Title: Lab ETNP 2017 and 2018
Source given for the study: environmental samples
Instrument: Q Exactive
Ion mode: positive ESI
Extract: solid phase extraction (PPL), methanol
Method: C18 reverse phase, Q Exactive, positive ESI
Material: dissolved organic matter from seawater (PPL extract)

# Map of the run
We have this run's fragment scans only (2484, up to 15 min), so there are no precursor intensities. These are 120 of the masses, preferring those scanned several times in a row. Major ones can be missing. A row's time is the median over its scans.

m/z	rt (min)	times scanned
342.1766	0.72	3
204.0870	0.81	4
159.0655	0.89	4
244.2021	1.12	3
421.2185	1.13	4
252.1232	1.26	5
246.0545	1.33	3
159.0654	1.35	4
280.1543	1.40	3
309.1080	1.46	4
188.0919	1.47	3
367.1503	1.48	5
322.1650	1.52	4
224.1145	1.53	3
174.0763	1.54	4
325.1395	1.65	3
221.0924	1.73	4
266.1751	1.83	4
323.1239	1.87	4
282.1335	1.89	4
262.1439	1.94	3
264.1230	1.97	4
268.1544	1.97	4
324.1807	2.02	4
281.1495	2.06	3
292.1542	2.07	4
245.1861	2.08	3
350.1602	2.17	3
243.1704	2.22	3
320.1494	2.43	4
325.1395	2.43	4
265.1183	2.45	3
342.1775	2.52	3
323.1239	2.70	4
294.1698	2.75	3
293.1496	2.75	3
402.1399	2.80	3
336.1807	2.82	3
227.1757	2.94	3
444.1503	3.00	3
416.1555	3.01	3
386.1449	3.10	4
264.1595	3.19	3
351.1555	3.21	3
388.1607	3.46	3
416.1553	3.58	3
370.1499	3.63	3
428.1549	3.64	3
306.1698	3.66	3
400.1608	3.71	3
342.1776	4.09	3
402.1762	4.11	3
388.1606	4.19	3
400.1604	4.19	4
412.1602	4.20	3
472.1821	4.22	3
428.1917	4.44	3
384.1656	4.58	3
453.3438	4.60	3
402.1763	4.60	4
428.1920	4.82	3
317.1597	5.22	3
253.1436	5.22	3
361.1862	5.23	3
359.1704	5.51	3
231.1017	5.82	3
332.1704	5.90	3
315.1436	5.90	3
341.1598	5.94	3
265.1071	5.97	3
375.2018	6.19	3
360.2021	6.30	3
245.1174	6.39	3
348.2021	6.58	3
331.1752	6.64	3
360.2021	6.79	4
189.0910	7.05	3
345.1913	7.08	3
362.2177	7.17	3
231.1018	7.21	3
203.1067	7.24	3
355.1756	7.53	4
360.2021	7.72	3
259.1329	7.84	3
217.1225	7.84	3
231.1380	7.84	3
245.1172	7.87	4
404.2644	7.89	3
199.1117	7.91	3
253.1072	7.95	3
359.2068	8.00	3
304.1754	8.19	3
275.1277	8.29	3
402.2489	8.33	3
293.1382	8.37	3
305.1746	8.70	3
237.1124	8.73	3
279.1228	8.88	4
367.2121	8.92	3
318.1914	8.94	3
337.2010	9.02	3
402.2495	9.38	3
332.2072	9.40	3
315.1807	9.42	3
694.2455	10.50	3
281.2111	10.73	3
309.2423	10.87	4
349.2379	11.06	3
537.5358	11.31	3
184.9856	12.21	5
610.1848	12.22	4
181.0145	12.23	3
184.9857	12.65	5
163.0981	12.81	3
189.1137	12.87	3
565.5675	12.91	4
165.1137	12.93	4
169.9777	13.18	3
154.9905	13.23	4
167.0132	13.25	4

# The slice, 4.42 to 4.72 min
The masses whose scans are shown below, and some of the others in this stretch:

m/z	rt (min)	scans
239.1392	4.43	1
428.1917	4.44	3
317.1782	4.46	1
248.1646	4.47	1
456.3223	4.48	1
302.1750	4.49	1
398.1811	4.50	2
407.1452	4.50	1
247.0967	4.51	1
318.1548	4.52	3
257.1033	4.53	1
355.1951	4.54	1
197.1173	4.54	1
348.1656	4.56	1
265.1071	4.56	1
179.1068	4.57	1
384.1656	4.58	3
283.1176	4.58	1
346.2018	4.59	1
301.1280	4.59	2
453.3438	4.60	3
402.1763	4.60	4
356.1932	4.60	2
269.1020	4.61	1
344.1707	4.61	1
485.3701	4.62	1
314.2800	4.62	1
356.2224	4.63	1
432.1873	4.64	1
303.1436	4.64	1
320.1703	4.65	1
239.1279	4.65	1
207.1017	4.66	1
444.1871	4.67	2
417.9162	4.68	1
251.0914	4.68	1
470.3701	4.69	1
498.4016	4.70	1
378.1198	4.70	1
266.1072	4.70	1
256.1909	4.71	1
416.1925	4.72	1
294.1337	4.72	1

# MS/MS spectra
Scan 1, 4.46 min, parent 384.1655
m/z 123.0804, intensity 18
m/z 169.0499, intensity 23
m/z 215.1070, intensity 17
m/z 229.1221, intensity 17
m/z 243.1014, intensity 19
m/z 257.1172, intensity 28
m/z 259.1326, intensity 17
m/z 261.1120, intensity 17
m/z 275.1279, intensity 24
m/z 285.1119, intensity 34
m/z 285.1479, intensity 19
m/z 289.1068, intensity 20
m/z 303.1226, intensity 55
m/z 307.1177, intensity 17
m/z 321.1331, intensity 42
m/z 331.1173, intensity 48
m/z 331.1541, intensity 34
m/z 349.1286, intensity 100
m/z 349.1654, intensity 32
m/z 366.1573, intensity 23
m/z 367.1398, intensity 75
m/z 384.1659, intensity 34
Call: Composition C18H26NO8+; not identified further.
Fragment ions:
m/z 123.0804 C8H11O+
m/z 169.0499 C8H9O4+
m/z 215.1070 C14H15O2+
m/z 229.1221 C15H17O2+
m/z 243.1014 C15H15O3+
m/z 257.1172 C16H17O3+
m/z 259.1326 C16H19O3+
m/z 261.1120 C15H17O4+
m/z 275.1279 C16H19O4+
m/z 285.1119 C17H17O4+
m/z 289.1068 C16H17O5+
m/z 303.1226 C17H19O5+
m/z 307.1177 C16H19O6+ loss of C2H7NO2
m/z 321.1331 C17H21O6+ loss of CH5NO2
m/z 331.1173 C18H19O6+ loss of 2 H2O + NH3
m/z 349.1286 C18H21O7+ loss of H2O + NH3
m/z 367.1398 C18H23O8+ loss of NH3
m/z 384.1659 C18H26NO8+ precursor

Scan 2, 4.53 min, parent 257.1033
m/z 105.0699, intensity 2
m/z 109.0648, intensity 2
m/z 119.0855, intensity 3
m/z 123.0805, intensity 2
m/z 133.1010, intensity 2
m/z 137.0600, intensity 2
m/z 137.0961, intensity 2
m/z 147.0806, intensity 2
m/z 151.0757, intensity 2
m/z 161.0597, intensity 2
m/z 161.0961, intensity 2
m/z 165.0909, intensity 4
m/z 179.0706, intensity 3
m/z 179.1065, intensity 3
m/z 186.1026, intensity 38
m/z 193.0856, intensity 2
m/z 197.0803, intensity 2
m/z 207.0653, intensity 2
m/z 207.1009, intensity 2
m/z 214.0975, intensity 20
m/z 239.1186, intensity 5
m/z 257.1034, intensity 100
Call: Tentatively Lumiflavin, Cc1cc2nc3c(O)nc(=O)nc-3n(C)c2cc1C or a related isomer (C13H12N4O2, [M+H]+).
Ranked candidates for C13H12N4O2 [M+H]+:
Lumiflavin, Cc1cc2nc3c(O)nc(=O)nc-3n(C)c2cc1C, p=18%
something else, p=82%
Fragment ions:
m/z 105.0699 C8H9+
m/z 109.0648 C7H9O+
m/z 119.0855 C9H11+
m/z 133.1010 C10H13+
m/z 137.0600 C8H9O2+
m/z 147.0806 C10H11O+
m/z 151.0757 C9H11O2+
m/z 161.0597 C10H9O2+ loss of C3H4N4
m/z 161.0961 C11H13O+ loss of C2N4O
m/z 186.1026 C11H12N3+ loss of C2HNO2
m/z 214.0975 C12H12N3O+ loss of HNCO
m/z 257.1034 C13H13N4O2+ precursor

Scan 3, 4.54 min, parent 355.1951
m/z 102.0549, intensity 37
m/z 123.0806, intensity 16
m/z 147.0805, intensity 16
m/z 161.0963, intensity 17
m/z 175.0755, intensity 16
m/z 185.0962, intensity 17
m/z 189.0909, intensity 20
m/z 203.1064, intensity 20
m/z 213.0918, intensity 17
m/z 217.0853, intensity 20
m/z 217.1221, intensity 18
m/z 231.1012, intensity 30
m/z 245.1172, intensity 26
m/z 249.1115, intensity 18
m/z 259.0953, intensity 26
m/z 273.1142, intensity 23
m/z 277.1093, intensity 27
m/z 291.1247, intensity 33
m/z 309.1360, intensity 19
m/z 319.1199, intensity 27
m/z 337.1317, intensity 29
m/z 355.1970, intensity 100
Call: Tentative composition C18H28NO6+. The selected precursor is its M+1 isotope peak.

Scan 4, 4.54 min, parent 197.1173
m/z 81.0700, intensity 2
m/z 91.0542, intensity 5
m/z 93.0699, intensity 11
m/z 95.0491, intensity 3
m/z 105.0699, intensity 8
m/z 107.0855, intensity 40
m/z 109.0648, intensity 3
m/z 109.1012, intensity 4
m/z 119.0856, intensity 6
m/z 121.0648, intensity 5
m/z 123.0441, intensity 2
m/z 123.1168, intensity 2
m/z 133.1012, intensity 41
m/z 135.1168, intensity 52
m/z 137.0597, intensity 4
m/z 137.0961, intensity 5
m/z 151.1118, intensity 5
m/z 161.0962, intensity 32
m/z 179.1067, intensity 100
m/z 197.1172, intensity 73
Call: [M+H]+ of Loliolide (C11H16O3); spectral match. CC1(C)CC(O)CC2(C)OC(=O)C=C12.
Fragment ions:
m/z 81.0700 C6H9+
m/z 91.0542 C7H7+
m/z 93.0699 C7H9+
m/z 95.0491 C6H7O+
m/z 105.0699 C8H9+ loss of C3H8O3
m/z 107.0855 C8H11+ loss of C3H6O3
m/z 109.0648 C7H9O+ loss of C4H8O2
m/z 109.1012 C8H13+ loss of C3H4O3
m/z 119.0856 C9H11+ loss of C2H6O3
m/z 121.0648 C8H9O+ loss of C3H8O2
m/z 123.0441 C7H7O2+ loss of C4H10O
m/z 123.1168 C9H15+ loss of C2H2O3
m/z 133.1012 C10H13+ loss of CH2O2 + H2O
m/z 135.1168 C10H15+ loss of CH2O3
m/z 137.0597 C8H9O2+ loss of C3H8O
m/z 137.0961 C9H13O+ loss of C2H4O2
m/z 151.1118 C10H15O+ loss of CH2O2
m/z 161.0962 C11H13O+ loss of 2 H2O
m/z 179.1067 C11H15O2+ loss of H2O
m/z 197.1172 C11H17O3+ precursor

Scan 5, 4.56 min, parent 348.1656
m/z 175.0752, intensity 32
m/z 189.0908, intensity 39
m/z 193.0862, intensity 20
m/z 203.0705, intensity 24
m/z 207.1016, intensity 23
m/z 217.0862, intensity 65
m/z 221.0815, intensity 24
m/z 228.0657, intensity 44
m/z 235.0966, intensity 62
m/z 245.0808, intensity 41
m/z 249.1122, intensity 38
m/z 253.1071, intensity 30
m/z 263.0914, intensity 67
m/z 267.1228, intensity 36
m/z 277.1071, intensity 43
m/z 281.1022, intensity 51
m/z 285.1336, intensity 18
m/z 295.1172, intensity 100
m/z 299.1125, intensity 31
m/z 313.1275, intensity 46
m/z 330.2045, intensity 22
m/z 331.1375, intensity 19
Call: Likely formula C15H22O8 ([M+NH4]+, ion C15H26NO8+).
Fragment ions:
m/z 175.0752 C11H11O2+
m/z 189.0908 C12H13O2+
m/z 203.0705 C12H11O3+
m/z 207.1016 C12H15O3+
m/z 217.0862 C13H13O3+
m/z 221.0815 C12H13O4+
m/z 235.0966 C13H15O4+
m/z 245.0808 C14H13O4+
m/z 249.1122 C14H17O4+
m/z 253.1071 C13H17O5+
m/z 263.0914 C14H15O5+
m/z 267.1228 C14H19O5+
m/z 277.1071 C15H17O5+
m/z 281.1022 C14H17O6+
m/z 285.1336 C14H21O6+ loss of CH5NO2
m/z 295.1172 C15H19O6+ loss of 2 H2O + NH3
m/z 299.1125 C14H19O7+
m/z 313.1275 C15H21O7+ loss of H2O + NH3

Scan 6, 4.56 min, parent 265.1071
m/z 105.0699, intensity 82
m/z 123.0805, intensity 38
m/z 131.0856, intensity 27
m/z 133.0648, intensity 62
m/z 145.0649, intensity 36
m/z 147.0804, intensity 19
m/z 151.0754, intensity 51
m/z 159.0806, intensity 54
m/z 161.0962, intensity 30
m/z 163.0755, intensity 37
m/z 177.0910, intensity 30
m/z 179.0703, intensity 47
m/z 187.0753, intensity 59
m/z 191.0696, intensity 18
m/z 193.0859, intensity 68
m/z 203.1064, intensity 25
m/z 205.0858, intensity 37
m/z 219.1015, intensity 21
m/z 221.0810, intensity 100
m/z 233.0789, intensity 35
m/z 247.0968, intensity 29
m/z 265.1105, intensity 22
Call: Composition C14H17O5+; not identified further.
Fragment ions:
m/z 105.0699 C8H9+
m/z 123.0805 C8H11O+
m/z 131.0856 C10H11+
m/z 133.0648 C9H9O+
m/z 145.0649 C10H9O+
m/z 147.0804 C10H11O+
m/z 151.0754 C9H11O2+
m/z 159.0806 C11H11O+
m/z 161.0962 C11H13O+
m/z 163.0755 C10H11O2+
m/z 177.0910 C11H13O2+ loss of C3H4O3
m/z 179.0703 C10H11O3+ loss of C4H6O2
m/z 187.0753 C12H11O2+ loss of C2H6O3
m/z 191.0696 C11H11O3+ loss of C3H6O2
m/z 193.0859 C11H13O3+ loss of C3H4O2
m/z 203.1064 C13H15O2+ loss of CH2O3
m/z 205.0858 C12H13O3+ loss of C2H4O2
m/z 219.1015 C13H15O3+ loss of CH2O2
m/z 221.0810 C12H13O4+ loss of C2H4O
m/z 247.0968 C14H15O4+ loss of H2O

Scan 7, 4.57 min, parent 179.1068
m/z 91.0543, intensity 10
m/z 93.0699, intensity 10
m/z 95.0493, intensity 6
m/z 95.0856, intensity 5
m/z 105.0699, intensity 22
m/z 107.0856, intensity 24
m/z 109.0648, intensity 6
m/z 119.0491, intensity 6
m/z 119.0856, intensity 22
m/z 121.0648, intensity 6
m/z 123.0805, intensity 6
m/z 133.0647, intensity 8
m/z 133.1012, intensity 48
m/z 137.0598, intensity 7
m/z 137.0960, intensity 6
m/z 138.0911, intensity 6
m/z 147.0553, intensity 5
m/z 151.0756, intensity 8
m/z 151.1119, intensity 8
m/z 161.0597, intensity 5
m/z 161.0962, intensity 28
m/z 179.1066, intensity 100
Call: Comes out with scan 4, and the two masses fit one molecule, C11H16O3, as [M+H]+ there and [M+H-H2O]+ here. That would make the ion C11H15O2+.
Fragment ions:
m/z 91.0543 C7H7+ loss of C4H8O2
m/z 93.0699 C7H9+ loss of C4H6O2
m/z 95.0493 C6H7O+ loss of C5H8O
m/z 95.0856 C7H11+ loss of C4H4O2
m/z 105.0699 C8H9+ loss of C3H6O2
m/z 107.0856 C8H11+ loss of C3H4O2
m/z 109.0648 C7H9O+ loss of C4H6O
m/z 119.0491 C8H7O+ loss of C3H8O
m/z 119.0856 C9H11+ loss of C2H4O2
m/z 121.0648 C8H9O+ loss of C3H6O
m/z 123.0805 C8H11O+ loss of C3H4O
m/z 133.0647 C9H9O+ loss of C2H6O
m/z 133.1012 C10H13+ loss of CH2O2
m/z 137.0598 C8H9O2+ loss of C3H6
m/z 137.0960 C9H13O+ loss of C2H2O
m/z 151.0756 C9H11O2+ loss of C2H4
m/z 151.1119 C10H15O+ loss of CO
m/z 161.0962 C11H13O+ loss of H2O
m/z 179.1066 C11H15O2+ precursor

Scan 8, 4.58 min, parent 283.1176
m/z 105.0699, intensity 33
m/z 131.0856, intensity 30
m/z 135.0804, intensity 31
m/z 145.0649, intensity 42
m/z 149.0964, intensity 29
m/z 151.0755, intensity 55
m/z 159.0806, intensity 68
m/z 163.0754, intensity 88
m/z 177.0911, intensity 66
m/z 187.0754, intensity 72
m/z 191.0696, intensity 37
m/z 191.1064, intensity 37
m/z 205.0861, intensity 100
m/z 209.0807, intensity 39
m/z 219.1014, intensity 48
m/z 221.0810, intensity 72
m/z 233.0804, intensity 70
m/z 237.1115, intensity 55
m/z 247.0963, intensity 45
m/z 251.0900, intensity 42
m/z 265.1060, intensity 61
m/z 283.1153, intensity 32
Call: Composition C14H19O6+; not identified further.
Fragment ions:
m/z 105.0699 C8H9+
m/z 131.0856 C10H11+
m/z 135.0804 C9H11O+
m/z 145.0649 C10H9O+
m/z 149.0964 C10H13O+
m/z 151.0755 C9H11O2+
m/z 159.0806 C11H11O+
m/z 163.0754 C10H11O2+
m/z 177.0911 C11H13O2+
m/z 187.0754 C12H11O2+
m/z 191.0696 C11H11O3+ loss of C3H8O3
m/z 191.1064 C12H15O2+ loss of C2H4O4
m/z 205.0861 C12H13O3+ loss of C2H6O3
m/z 209.0807 C11H13O4+ loss of C3H6O2
m/z 219.1014 C13H15O3+ loss of CH2O2 + H2O
m/z 221.0810 C12H13O4+ loss of C2H6O2
m/z 233.0804 C13H13O4+
m/z 237.1115 C13H17O4+ loss of CH2O2
m/z 247.0963 C14H15O4+ loss of 2 H2O
m/z 283.1153 C14H19O6+ precursor

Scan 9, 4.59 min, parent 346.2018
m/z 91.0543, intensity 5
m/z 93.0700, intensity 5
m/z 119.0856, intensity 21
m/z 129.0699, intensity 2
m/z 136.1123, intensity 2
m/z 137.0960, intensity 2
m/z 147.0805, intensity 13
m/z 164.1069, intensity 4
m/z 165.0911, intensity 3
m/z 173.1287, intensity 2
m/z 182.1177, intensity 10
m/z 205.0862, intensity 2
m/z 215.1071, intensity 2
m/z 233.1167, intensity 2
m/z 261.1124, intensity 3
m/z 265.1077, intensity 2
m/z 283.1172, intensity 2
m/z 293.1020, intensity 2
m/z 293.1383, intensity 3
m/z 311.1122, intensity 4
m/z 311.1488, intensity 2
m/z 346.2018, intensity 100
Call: Tentative composition C20H28NO4+.
Fragment ions:
m/z 91.0543 C7H7+
m/z 93.0700 C7H9+
m/z 119.0856 C9H11+
m/z 129.0699 C10H9+
m/z 136.1123 C9H14N+
m/z 137.0960 C9H13O+
m/z 147.0805 C10H11O+
m/z 164.1069 C10H14NO+
m/z 165.0911 C10H13O2+
m/z 182.1177 C10H16NO2+
m/z 205.0862 C12H13O3+
m/z 215.1071 C14H15O2+
m/z 233.1167 C14H17O3+
m/z 261.1124 C15H17O4+ loss of C5H11N
m/z 346.2018 C20H28NO4+ precursor

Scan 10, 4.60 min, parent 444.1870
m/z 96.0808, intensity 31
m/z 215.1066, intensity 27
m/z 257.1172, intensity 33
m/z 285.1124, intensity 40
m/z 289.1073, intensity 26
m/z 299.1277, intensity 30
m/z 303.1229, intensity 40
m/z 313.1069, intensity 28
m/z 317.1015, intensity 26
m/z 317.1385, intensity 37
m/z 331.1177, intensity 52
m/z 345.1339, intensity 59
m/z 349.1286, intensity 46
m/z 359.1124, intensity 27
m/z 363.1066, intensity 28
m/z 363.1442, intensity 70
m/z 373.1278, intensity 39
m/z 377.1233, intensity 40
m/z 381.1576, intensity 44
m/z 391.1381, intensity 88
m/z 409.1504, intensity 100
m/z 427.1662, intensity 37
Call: Composition C20H30NO10+; not identified further.
Fragment ions:
m/z 215.1066 C14H15O2+
m/z 285.1124 C17H17O4+
m/z 299.1277 C18H19O4+
m/z 303.1229 C17H19O5+
m/z 313.1069 C18H17O5+
m/z 317.1015 C17H17O6+
m/z 317.1385 C18H21O5+
m/z 331.1177 C18H19O6+
m/z 345.1339 C19H21O6+
m/z 349.1286 C18H21O7+
m/z 359.1124 C19H19O7+
m/z 363.1066 C18H19O8+
m/z 363.1442 C19H23O7+
m/z 373.1278 C20H21O7+
m/z 377.1233 C19H21O8+
m/z 391.1381 C20H23O8+ loss of 2 H2O + NH3
m/z 409.1504 C20H25O9+ loss of H2O + NH3

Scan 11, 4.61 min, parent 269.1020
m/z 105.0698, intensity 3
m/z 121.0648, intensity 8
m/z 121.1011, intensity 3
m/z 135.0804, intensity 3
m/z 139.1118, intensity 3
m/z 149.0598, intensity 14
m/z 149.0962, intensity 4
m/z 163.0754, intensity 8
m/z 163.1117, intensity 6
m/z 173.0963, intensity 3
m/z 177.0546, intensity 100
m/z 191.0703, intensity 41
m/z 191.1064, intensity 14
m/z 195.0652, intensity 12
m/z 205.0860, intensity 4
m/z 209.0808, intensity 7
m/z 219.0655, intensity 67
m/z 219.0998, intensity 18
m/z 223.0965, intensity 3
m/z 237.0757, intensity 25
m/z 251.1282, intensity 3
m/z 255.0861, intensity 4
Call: Composition C13H17O6+; not identified further.
Fragment ions:
m/z 121.0648 C8H9O+
m/z 149.0598 C9H9O2+
m/z 149.0962 C10H13O+
m/z 163.0754 C10H11O2+
m/z 163.1117 C11H15O+
m/z 177.0546 C10H9O3+ loss of C3H8O3
m/z 191.0703 C11H11O3+ loss of C2H6O3
m/z 191.1064 C12H15O2+ loss of CH2O4
m/z 195.0652 C10H11O4+ loss of C3H6O2
m/z 209.0808 C11H13O4+ loss of C2H4O2
m/z 219.0655 C12H11O4+
m/z 237.0757 C12H13O5+ loss of CH4O

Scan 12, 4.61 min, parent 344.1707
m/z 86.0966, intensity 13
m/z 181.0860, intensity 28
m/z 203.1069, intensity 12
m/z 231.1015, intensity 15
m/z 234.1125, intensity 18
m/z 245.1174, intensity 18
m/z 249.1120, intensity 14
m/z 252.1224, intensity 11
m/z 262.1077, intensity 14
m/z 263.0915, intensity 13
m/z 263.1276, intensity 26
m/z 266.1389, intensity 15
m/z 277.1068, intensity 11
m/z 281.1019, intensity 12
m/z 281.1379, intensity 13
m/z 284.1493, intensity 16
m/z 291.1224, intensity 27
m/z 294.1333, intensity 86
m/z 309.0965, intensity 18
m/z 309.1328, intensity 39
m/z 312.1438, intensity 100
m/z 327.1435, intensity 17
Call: Composition C16H26NO7+; not identified further.
Fragment ions:
m/z 181.0860 C10H13O3+
m/z 203.1069 C13H15O2+
m/z 231.1015 C14H15O3+
m/z 234.1125 C13H16NO3+
m/z 245.1174 C15H17O3+
m/z 249.1120 C14H17O4+
m/z 252.1224 C13H18NO4+ loss of C3H8O3
m/z 262.1077 C14H16NO4+
m/z 263.0915 C14H15O5+
m/z 263.1276 C15H19O4+
m/z 266.1389 C14H20NO4+ loss of C2H6O3
m/z 277.1068 C15H17O5+
m/z 281.1019 C14H17O6+
m/z 281.1379 C15H21O5+ loss of CH5NO2
m/z 284.1493 C14H22NO5+ loss of C2H4O2
m/z 291.1224 C16H19O5+ loss of 2 H2O + NH3
m/z 294.1333 C15H20NO5+
m/z 309.1328 C16H21O6+ loss of H2O + NH3
m/z 312.1438 C15H22NO6+ loss of CH4O
m/z 327.1435 C16H23O7+ loss of NH3

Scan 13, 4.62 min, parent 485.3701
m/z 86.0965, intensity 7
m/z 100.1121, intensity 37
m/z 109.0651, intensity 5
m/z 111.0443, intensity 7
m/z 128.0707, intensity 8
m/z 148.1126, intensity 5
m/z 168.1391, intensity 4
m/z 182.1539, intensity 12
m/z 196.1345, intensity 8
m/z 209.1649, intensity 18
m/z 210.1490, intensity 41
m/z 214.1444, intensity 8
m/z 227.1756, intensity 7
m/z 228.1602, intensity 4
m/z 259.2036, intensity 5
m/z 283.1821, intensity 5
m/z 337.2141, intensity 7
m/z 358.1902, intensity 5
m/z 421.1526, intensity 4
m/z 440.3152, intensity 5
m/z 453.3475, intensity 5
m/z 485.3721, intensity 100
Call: Tentative composition C25H49N4O5+. A better scan would help confirm this.
Fragment ions:
m/z 86.0965 C5H12N+
m/z 100.1121 C6H14N+
m/z 109.0651 C7H9O+
m/z 111.0443 C6H7O2+
m/z 128.0707 C6H10NO2+
m/z 148.1126 C10H14N+
m/z 168.1391 C10H18NO+
m/z 182.1539 C11H20NO+
m/z 209.1649 C12H21N2O+
m/z 210.1490 C12H20NO2+
m/z 214.1444 C11H20NO3+
m/z 227.1756 C12H23N2O2+
m/z 228.1602 C12H22NO3+
m/z 259.2036 C16H25N3+•
m/z 485.3721 C25H49N4O5+ precursor

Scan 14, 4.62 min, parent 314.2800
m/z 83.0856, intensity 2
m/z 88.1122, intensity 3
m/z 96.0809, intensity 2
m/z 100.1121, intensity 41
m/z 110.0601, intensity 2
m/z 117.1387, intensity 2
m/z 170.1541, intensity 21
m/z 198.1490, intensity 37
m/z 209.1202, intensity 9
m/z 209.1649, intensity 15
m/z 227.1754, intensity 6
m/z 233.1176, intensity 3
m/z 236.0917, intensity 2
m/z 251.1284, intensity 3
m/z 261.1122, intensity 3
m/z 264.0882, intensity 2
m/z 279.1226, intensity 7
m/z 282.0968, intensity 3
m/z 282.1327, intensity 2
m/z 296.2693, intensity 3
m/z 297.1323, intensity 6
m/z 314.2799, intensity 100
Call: Likely formula C17H35N3O2 ([M+H]+, ion C17H36N3O2+).
Ranked candidates for C17H35N3O2 [M+H]+:
CCCCCNC(=O)CCCCC(=O)NCCCCCCN (in silico), p=16%
something else, p=84%
Fragment ions:
m/z 83.0856 C6H11+
m/z 88.1122 C5H14N+
m/z 96.0809 C6H10N+
m/z 100.1121 C6H14N+
m/z 110.0601 C6H8NO+
m/z 117.1387 C6H17N2+
m/z 170.1541 C10H20NO+
m/z 198.1490 C11H20NO2+
m/z 227.1754 C12H23N2O2+ loss of C5H13N
m/z 296.2693 C17H34N3O+ loss of H2O
m/z 314.2799 C17H36N3O2+ precursor

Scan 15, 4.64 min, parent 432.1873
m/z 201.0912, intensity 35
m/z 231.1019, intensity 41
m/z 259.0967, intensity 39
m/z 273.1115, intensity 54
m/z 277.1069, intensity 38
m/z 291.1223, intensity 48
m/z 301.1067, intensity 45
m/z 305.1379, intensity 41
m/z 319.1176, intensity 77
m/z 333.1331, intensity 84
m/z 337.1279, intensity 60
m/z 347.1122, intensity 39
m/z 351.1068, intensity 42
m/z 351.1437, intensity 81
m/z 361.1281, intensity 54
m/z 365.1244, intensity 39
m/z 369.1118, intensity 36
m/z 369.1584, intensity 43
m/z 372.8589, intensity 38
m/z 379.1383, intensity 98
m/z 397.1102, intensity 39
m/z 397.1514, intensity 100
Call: Likely formula C19H26O10 ([M+NH4]+, ion C19H30NO10+).
Fragment ions:
m/z 201.0912 C13H13O2+
m/z 231.1019 C14H15O3+
m/z 273.1115 C16H17O4+
m/z 291.1223 C16H19O5+
m/z 301.1067 C17H17O5+
m/z 305.1379 C17H21O5+
m/z 319.1176 C17H19O6+
m/z 333.1331 C18H21O6+
m/z 337.1279 C17H21O7+
m/z 347.1122 C18H19O7+
m/z 351.1068 C17H19O8+
m/z 351.1437 C18H23O7+
m/z 361.1281 C19H21O7+
m/z 365.1244 C18H21O8+
m/z 379.1383 C19H23O8+ loss of 2 H2O + NH3

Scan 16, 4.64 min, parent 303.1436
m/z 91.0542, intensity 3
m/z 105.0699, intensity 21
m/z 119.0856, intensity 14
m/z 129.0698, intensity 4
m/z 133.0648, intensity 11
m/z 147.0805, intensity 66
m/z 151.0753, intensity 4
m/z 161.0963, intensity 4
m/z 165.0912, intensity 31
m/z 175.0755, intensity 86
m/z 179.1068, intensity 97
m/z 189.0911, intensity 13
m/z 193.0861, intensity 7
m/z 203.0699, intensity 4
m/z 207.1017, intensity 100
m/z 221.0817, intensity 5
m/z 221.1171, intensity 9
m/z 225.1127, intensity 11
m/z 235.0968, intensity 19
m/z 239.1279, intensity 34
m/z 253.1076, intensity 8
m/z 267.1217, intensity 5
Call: Likely formula C14H22O7 ([M+H]+, ion C14H23O7+).
Fragment ions:
m/z 105.0699 C8H9+
m/z 119.0856 C9H11+
m/z 133.0648 C9H9O+
m/z 147.0805 C10H11O+
m/z 165.0912 C10H13O2+
m/z 175.0755 C11H11O2+
m/z 179.1068 C11H15O2+
m/z 189.0911 C12H13O2+
m/z 193.0861 C11H13O3+
m/z 207.1017 C12H15O3+
m/z 221.0817 C12H13O4+
m/z 221.1171 C13H17O3+
m/z 225.1127 C12H17O4+ loss of C2H6O3
m/z 235.0968 C13H15O4+
m/z 239.1279 C13H19O4+ loss of CH2O2 + H2O
m/z 253.1076 C13H17O5+

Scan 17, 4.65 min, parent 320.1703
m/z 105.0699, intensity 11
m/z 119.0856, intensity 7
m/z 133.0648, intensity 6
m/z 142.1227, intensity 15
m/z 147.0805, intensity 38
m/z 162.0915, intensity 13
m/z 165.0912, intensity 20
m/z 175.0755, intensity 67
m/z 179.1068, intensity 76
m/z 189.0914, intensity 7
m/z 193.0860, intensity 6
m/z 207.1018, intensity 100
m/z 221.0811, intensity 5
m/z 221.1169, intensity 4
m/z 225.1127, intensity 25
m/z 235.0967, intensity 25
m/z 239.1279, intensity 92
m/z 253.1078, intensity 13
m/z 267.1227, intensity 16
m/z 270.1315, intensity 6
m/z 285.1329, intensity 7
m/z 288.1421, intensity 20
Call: Appears at about the same time as scan 16, and together they fit one molecule, C14H22O7, as [M+H]+ there and [M+NH4]+ here. The ion is then C14H26NO7+.
Fragment ions:
m/z 105.0699 C8H9+
m/z 119.0856 C9H11+
m/z 133.0648 C9H9O+
m/z 147.0805 C10H11O+
m/z 162.0915 C10H12NO+
m/z 165.0912 C10H13O2+
m/z 175.0755 C11H11O2+
m/z 179.1068 C11H15O2+
m/z 189.0914 C12H13O2+
m/z 193.0860 C11H13O3+
m/z 207.1018 C12H15O3+
m/z 221.0811 C12H13O4+
m/z 221.1169 C13H17O3+
m/z 225.1127 C12H17O4+
m/z 235.0967 C13H15O4+
m/z 239.1279 C13H19O4+
m/z 253.1078 C13H17O5+
m/z 267.1227 C14H19O5+ loss of 2 H2O + NH3
m/z 285.1329 C14H21O6+ loss of H2O + NH3

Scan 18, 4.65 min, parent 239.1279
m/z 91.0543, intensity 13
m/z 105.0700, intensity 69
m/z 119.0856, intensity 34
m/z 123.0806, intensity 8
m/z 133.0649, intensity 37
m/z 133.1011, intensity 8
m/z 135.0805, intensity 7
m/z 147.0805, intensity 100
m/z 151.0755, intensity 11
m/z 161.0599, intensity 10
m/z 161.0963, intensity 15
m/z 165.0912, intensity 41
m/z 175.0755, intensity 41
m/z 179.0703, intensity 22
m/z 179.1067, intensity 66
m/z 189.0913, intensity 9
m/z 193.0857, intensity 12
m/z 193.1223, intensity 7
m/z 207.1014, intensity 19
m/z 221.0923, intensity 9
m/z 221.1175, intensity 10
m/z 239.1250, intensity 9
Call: Composition C13H19O4+; not identified further.
Fragment ions:
m/z 91.0543 C7H7+
m/z 105.0700 C8H9+
m/z 119.0856 C9H11+
m/z 123.0806 C8H11O+
m/z 133.0649 C9H9O+
m/z 133.1011 C10H13+
m/z 135.0805 C9H11O+
m/z 147.0805 C10H11O+ loss of C3H8O3
m/z 151.0755 C9H11O2+ loss of C4H8O2
m/z 161.0599 C10H9O2+
m/z 161.0963 C11H13O+ loss of C2H6O3
m/z 165.0912 C10H13O2+ loss of C3H6O2
m/z 175.0755 C11H11O2+
m/z 179.0703 C10H11O3+ loss of C3H8O
m/z 179.1067 C11H15O2+ loss of C2H4O2
m/z 189.0913 C12H13O2+
m/z 193.0857 C11H13O3+ loss of C2H6O
m/z 193.1223 C12H17O2+ loss of CH2O2
m/z 207.1014 C12H15O3+ loss of CH4O
m/z 221.1175 C13H17O3+ loss of H2O

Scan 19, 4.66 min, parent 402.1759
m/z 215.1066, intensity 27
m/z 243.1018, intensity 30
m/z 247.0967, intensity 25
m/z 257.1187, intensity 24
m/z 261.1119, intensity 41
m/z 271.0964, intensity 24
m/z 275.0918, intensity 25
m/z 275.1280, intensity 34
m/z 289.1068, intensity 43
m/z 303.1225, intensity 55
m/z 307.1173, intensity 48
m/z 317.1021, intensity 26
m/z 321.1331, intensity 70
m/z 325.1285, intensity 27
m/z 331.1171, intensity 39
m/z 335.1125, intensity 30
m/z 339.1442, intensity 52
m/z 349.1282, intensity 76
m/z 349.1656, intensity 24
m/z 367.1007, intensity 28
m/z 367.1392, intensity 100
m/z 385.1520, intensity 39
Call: Likely formula C18H24O9 ([M+NH4]+, ion C18H28NO9+).
Fragment ions:
m/z 215.1066 C14H15O2+
m/z 243.1018 C15H15O3+
m/z 261.1119 C15H17O4+
m/z 271.0964 C16H15O4+
m/z 275.0918 C15H15O5+
m/z 275.1280 C16H19O4+
m/z 289.1068 C16H17O5+
m/z 303.1225 C17H19O5+
m/z 307.1173 C16H19O6+
m/z 317.1021 C17H17O6+
m/z 321.1331 C17H21O6+
m/z 325.1285 C16H21O7+ loss of C2H7NO2
m/z 331.1171 C18H19O6+
m/z 335.1125 C17H19O7+
m/z 339.1442 C17H23O7+ loss of CH5NO2
m/z 349.1282 C18H21O7+ loss of 2 H2O + NH3
m/z 367.1392 C18H23O8+ loss of H2O + NH3

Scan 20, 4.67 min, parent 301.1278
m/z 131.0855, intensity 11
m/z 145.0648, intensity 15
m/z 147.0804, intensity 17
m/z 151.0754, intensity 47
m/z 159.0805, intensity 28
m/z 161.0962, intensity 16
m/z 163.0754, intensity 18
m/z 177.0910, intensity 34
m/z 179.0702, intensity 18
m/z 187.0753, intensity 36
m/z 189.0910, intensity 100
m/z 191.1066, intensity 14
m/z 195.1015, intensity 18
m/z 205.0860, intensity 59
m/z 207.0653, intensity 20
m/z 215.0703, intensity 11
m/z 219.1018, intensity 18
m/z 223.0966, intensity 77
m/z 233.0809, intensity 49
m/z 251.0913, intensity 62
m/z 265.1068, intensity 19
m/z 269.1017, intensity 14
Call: Likely formula C14H20O7 ([M+H]+, ion C14H21O7+).
Fragment ions:
m/z 131.0855 C10H11+
m/z 145.0648 C10H9O+
m/z 147.0804 C10H11O+
m/z 151.0754 C9H11O2+
m/z 159.0805 C11H11O+
m/z 161.0962 C11H13O+
m/z 163.0754 C10H11O2+
m/z 177.0910 C11H13O2+
m/z 179.0702 C10H11O3+
m/z 187.0753 C12H11O2+
m/z 189.0910 C12H13O2+
m/z 191.1066 C12H15O2+
m/z 195.1015 C11H15O3+
m/z 205.0860 C12H13O3+
m/z 207.0653 C11H11O4+
m/z 215.0703 C13H11O3+
m/z 219.1018 C13H15O3+
m/z 223.0966 C12H15O4+ loss of C2H6O3
m/z 233.0809 C13H13O4+
m/z 251.0913 C13H15O5+
m/z 265.1068 C14H17O5+ loss of 2 H2O
m/z 269.1017 C13H17O6+ loss of CH4O

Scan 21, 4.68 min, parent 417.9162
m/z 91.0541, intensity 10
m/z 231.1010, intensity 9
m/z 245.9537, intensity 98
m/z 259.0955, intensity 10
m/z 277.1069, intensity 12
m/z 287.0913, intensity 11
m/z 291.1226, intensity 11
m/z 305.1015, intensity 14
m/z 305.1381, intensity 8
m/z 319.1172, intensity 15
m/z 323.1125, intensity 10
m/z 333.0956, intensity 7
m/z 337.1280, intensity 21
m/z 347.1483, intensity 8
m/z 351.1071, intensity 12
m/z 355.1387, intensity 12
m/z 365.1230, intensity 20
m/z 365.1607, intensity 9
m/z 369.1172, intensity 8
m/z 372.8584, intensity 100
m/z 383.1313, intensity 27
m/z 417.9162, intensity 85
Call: Mass differences fit C2H7N to 372.8584. Small ions: 91.0541 C7H7+.

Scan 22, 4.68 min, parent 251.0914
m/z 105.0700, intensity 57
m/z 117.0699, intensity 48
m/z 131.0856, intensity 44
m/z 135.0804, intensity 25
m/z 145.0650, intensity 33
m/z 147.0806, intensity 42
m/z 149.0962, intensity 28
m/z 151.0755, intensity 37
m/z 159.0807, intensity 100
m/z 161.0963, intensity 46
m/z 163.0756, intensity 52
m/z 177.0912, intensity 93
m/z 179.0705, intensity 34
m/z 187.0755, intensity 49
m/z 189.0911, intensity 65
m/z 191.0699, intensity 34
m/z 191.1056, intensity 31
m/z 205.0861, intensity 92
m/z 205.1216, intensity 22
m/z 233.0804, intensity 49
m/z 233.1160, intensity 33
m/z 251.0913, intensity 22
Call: Composition C13H15O5+; not identified further.
Fragment ions:
m/z 105.0700 C8H9+
m/z 117.0699 C9H9+
m/z 131.0856 C10H11+
m/z 135.0804 C9H11O+
m/z 145.0650 C10H9O+
m/z 147.0806 C10H11O+
m/z 149.0962 C10H13O+
m/z 151.0755 C9H11O2+
m/z 159.0807 C11H11O+ loss of C2H4O4
m/z 161.0963 C11H13O+ loss of C2H2O4
m/z 163.0756 C10H11O2+ loss of C3H4O3
m/z 177.0912 C11H13O2+ loss of C2H2O3
m/z 179.0705 C10H11O3+ loss of C3H4O2
m/z 187.0755 C12H11O2+ loss of CH2O2 + H2O
m/z 189.0911 C12H13O2+ loss of CH2O3
m/z 191.0699 C11H11O3+ loss of C2H4O2
m/z 205.0861 C12H13O3+ loss of CH2O2
m/z 233.0804 C13H13O4+ loss of H2O
m/z 251.0913 C13H15O5+ precursor

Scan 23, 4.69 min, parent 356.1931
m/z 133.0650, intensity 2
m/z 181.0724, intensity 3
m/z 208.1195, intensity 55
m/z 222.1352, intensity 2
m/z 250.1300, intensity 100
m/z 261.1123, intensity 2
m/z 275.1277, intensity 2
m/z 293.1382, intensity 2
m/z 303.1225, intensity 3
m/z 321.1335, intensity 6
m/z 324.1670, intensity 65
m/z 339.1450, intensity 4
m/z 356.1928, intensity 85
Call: Mass differences fit CH4O to 324.1670.

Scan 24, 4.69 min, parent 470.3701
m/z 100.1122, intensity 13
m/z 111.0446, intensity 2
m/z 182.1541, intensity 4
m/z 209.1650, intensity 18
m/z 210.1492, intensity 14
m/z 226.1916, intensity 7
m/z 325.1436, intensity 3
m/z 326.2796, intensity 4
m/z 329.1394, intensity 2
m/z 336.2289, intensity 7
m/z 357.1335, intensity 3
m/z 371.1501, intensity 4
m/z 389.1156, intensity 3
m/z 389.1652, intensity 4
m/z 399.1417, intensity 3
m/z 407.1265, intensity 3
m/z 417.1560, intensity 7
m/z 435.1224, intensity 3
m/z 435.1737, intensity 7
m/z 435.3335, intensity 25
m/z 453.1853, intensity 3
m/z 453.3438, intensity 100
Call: [M+NH4]+ of C24H44N4O4; best candidate, uncertain: O=C1CCCCC(=O)NCCCCCCNC(=O)CCCCC(=O)NCCCCCCN1.
Ranked candidates for C24H44N4O4 [M+NH4]+:
O=C1CCCCC(=O)NCCCCCCNC(=O)CCCCC(=O)NCCCCCCN1, p=64%
something else, p=36%
Fragment ions:
m/z 100.1122 C6H14N+
m/z 182.1541 C11H20NO+
m/z 209.1650 C12H21N2O+
m/z 210.1492 C12H20NO2+
m/z 226.1916 C12H24N3O+
m/z 435.3335 C24H43N4O3+ loss of H2O + NH3
m/z 453.3438 C24H45N4O4+ loss of NH3

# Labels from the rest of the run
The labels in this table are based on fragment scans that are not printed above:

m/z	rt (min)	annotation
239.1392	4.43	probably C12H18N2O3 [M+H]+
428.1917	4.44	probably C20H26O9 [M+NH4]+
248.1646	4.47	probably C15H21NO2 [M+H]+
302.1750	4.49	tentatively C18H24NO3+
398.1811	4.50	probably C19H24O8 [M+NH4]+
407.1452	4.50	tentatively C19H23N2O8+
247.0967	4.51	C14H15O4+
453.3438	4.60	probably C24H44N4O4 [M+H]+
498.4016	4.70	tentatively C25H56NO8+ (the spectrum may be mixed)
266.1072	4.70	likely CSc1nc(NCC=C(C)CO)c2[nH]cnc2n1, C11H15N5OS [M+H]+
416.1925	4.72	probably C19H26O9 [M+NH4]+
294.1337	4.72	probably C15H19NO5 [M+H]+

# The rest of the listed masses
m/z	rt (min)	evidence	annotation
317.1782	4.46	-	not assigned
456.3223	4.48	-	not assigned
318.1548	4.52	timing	probably [M+NH4]+ of the molecule that gives 301.1280 (C14H20O7)
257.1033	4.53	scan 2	tentatively Lumiflavin or an isomer, C13H12N4O2 [M+H]+
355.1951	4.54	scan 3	perhaps an isotope peak of C18H28NO6+
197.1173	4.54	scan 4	putatively Loliolide, C11H16O3 [M+H]+
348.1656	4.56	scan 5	probably C15H22O8 [M+NH4]+
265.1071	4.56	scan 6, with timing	probably [M+H-2H2O]+ of the molecule that gives 301.1280 (C14H20O7)
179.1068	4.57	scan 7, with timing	probably [M+H-H2O]+ of the molecule that gives 197.1173 (putatively Loliolide)
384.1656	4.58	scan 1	C18H26NO8+
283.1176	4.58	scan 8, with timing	probably [M+H-H2O]+ of the molecule that gives 301.1280 (C14H20O7)
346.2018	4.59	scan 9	tentatively C20H28NO4+
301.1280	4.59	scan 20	probably C14H20O7 [M+H]+
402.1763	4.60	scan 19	probably C18H24O9 [M+NH4]+
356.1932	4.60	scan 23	not assigned
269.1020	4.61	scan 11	C13H17O6+
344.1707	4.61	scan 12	C16H26NO7+
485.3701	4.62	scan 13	tentatively C25H49N4O5+
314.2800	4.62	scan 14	probably C17H35N3O2 [M+H]+
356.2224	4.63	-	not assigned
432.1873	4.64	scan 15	probably C19H26O10 [M+NH4]+
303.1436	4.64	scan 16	probably C14H22O7 [M+H]+
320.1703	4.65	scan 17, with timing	probably [M+NH4]+ of the molecule that gives 303.1436 (C14H22O7)
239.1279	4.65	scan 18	C13H19O4+
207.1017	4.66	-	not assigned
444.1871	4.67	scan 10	C20H30NO10+
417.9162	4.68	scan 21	not assigned
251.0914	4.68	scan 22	C13H15O5+
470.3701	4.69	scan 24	tentatively O=C1CCCCC(=O)NCCCCCCNC(=O)CCCCC(=O)NCCCCCCN1, C24H44N4O4 [M+NH4]+, usually a lab contaminant
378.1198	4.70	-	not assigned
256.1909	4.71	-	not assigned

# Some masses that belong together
- At 4.54 min, 2 masses probably come from one molecule, putatively Loliolide (C11H16O3): 197.1173 [M+H]+ and 179.1068 [M+H-H2O]+.
- At 4.59 min, 4 masses probably come from one molecule, C14H20O7: 301.1280 [M+H]+, 318.1548 [M+NH4]+, 283.1176 [M+H-H2O]+ and 265.1071 [M+H-2H2O]+.
- At 4.64 min, 2 masses probably come from one molecule, C14H22O7: 303.1436 [M+H]+ and 320.1703 [M+NH4]+.